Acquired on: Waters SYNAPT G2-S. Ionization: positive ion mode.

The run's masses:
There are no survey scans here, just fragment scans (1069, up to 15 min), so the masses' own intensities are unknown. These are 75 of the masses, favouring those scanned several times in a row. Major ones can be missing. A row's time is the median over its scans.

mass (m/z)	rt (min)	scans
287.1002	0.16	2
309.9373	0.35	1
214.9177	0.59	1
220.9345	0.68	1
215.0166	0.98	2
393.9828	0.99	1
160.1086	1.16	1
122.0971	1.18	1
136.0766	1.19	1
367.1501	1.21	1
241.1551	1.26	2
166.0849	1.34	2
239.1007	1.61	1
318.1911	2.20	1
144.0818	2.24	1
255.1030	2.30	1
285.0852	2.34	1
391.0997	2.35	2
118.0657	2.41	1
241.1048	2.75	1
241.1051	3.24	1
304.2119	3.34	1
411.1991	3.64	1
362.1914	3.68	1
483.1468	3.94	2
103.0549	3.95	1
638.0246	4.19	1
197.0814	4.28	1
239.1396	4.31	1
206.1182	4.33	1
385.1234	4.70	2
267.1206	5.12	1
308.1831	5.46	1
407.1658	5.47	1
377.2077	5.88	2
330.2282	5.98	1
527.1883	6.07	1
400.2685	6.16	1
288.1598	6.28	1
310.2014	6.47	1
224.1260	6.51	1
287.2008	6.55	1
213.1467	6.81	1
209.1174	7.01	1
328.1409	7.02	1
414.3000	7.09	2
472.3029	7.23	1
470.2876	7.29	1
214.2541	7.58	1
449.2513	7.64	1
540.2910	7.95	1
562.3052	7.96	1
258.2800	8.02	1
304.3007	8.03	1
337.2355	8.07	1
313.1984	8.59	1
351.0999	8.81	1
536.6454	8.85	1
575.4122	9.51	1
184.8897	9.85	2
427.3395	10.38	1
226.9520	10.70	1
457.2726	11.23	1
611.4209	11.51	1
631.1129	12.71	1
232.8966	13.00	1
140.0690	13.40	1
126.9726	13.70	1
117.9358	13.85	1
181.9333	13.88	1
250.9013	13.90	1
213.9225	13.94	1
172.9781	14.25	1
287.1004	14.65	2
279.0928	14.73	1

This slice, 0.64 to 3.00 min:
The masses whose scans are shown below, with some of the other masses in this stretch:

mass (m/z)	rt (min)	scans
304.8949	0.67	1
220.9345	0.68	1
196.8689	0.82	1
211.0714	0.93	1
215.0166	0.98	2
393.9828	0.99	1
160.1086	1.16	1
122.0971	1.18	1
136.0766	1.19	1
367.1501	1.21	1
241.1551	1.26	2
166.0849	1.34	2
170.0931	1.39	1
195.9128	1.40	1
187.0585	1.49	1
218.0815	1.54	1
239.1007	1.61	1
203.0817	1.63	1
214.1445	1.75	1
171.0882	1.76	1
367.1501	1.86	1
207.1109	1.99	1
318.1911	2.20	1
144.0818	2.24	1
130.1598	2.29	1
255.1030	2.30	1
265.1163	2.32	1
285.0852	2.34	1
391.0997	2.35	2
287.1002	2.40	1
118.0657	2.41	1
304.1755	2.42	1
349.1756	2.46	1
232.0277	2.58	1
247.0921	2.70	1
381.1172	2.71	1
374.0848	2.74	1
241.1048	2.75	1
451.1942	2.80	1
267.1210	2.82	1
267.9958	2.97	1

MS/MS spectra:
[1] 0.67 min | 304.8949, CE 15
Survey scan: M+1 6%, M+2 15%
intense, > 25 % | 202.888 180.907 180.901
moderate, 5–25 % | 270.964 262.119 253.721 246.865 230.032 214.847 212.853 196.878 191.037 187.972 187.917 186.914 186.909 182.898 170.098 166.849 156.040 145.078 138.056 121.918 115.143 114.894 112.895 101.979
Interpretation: Likely inorganic or metal-containing ion. A better scan would help confirm this.

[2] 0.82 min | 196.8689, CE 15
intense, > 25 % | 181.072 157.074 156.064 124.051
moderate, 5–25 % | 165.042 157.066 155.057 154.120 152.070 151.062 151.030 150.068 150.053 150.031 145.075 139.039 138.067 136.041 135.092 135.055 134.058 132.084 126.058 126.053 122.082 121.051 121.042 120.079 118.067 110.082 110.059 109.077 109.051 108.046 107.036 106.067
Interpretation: No annotation. The spectrum may be mixed.

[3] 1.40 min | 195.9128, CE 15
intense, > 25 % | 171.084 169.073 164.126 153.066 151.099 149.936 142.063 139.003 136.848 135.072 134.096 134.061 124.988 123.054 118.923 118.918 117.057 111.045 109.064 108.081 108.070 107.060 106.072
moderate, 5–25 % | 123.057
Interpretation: Not annotated. The spectrum may be mixed.

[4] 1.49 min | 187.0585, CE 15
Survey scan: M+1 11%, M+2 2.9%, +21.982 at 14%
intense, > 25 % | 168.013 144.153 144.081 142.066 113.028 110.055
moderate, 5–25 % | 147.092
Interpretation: Unknown.

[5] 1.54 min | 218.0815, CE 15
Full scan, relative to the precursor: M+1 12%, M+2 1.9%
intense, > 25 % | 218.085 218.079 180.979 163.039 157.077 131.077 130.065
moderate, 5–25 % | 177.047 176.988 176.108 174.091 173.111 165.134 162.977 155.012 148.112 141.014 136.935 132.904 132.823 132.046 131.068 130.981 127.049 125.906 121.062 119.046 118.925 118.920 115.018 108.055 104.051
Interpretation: Ion formula probably C12H12NO3+. Much of the strong signal is not assigned to this ion.

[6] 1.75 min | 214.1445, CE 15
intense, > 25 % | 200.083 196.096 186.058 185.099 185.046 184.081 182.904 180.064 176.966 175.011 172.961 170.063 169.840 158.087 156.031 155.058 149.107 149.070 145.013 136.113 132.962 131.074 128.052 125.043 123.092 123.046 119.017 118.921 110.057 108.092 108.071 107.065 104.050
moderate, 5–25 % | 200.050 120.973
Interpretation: Ion formula probably C11H20NO3+. A better scan would help confirm this. Much of the strong signal is not assigned to this ion. The spectrum may be mixed.

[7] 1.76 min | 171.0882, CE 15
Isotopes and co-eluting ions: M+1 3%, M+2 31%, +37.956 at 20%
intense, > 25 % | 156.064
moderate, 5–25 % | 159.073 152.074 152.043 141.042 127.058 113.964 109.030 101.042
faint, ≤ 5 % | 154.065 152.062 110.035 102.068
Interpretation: Ion formula probably C6H11N4O2+.
Annotated peaks: 141.042: C4H5N4O2+ (C2H6 lost) | 110.035: C4H4N3O+ (C2H7NO lost)

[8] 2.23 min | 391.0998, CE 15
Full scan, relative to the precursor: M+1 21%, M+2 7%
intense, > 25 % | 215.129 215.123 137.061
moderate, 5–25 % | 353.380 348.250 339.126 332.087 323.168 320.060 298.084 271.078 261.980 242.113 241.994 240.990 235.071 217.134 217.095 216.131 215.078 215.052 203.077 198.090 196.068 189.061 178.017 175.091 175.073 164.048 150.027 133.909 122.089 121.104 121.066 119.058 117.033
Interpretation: Ion formula probably C17H20NaO9+. A better scan would help confirm this. Much of the strong signal is not assigned to this ion.

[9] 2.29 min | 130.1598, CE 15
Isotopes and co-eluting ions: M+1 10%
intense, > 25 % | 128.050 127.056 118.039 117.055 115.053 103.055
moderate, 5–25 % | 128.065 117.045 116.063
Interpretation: No annotation.

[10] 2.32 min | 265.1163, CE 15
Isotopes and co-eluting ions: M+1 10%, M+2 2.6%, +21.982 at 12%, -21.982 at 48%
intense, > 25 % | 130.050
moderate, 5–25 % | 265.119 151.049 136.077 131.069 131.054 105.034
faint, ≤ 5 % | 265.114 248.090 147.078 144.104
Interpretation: C11H18N2NaO4+; most likely C11H18N2O4 as [M+Na]+. No structure assigned. Likely class: Carboxylic acids and derivatives. This ion alone may not settle the call.
Annotated peaks: 265.119: C11H18N2NaO4+ precursor | 265.114: C11H18N2NaO4+ precursor | 248.090: C11H15NNaO4+ (NH3 lost) | 151.049: C7H7N2O2+ | 147.078: C8H12NaO+ | 136.077: C8H10NO+ | 130.050: C5H8NO3+ | 105.034: C7H5O+

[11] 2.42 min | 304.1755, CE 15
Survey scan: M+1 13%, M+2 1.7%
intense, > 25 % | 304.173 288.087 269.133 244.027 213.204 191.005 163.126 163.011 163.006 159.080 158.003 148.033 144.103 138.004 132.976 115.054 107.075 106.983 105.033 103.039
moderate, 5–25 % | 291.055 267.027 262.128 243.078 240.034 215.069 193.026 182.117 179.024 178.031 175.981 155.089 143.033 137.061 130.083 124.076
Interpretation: Precursor loses C3H6 to 262.128. By mass alone: 115.054 C9H7+, 103.039 C4H7O3+.

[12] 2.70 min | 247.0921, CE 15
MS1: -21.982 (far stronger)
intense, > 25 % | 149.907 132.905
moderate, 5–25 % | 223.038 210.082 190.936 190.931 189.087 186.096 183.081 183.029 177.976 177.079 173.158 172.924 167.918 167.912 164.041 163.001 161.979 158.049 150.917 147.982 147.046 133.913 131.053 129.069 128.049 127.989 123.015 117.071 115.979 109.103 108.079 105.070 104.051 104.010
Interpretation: By mass alone: 117.071 C9H9+, 105.070 C8H9+.

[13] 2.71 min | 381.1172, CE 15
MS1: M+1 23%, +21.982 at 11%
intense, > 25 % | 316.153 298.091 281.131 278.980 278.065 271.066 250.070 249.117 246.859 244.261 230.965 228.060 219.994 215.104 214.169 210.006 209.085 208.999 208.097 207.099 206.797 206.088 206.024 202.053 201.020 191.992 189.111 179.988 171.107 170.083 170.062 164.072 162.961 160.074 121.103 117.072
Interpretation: Ion formula probably C18H21O9+. A better scan would help confirm this. Much of the strong signal is not assigned to this ion.

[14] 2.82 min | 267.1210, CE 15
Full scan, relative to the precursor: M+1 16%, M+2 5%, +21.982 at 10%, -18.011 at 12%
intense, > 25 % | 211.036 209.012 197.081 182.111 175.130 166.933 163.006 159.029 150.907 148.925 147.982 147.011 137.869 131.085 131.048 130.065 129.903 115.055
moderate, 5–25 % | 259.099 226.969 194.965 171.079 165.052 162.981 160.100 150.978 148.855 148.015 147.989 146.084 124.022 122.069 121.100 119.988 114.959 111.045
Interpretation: By mass alone: 130.065 C9H8N+, 115.055 C9H7+, 111.045 C6H7O2+. Commonly read as 130.065 (indole methylene), though other structures fit.

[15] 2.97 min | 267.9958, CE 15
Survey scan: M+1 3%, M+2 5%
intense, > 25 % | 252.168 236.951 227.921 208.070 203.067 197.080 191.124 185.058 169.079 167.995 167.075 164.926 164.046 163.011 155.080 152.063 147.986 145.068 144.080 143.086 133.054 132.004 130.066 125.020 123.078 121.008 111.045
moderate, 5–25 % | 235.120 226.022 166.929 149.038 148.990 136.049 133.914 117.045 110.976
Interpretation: No annotation.

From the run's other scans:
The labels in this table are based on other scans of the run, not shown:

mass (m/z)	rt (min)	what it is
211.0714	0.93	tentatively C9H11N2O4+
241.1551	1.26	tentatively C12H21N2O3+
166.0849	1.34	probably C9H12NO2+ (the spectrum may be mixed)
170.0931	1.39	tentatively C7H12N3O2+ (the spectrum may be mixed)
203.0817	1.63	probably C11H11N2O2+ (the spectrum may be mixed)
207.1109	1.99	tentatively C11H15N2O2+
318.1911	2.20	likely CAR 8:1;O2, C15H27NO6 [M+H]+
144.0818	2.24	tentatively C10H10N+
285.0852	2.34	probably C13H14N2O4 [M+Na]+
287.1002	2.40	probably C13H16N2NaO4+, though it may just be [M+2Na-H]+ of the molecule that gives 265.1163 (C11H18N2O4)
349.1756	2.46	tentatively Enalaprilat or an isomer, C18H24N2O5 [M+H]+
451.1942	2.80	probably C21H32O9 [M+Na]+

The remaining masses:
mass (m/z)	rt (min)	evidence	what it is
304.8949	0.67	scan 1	probably an inorganic or metal-containing ion
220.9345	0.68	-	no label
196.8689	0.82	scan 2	no label
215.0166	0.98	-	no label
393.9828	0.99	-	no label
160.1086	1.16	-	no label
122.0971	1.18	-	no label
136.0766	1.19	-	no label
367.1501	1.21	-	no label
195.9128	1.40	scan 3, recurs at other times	no label (perhaps background, or a peak's tail)
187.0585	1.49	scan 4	no label
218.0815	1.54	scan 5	tentatively C12H12NO3+ (the spectrum may be mixed)
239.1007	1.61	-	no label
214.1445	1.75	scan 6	tentatively C11H20NO3+ (the spectrum may be mixed)
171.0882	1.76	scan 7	tentatively C6H11N4O2+
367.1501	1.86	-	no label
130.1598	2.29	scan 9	no label
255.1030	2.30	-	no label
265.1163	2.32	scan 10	probably C11H18N2O4 [M+Na]+
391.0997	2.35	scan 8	tentatively C17H20NaO9+ (the spectrum may be mixed)
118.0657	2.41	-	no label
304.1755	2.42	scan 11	no label
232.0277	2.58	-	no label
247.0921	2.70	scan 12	no label
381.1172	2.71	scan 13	tentatively C18H21O9+ (the spectrum may be mixed)
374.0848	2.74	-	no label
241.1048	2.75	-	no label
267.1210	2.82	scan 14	no label
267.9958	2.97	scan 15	no label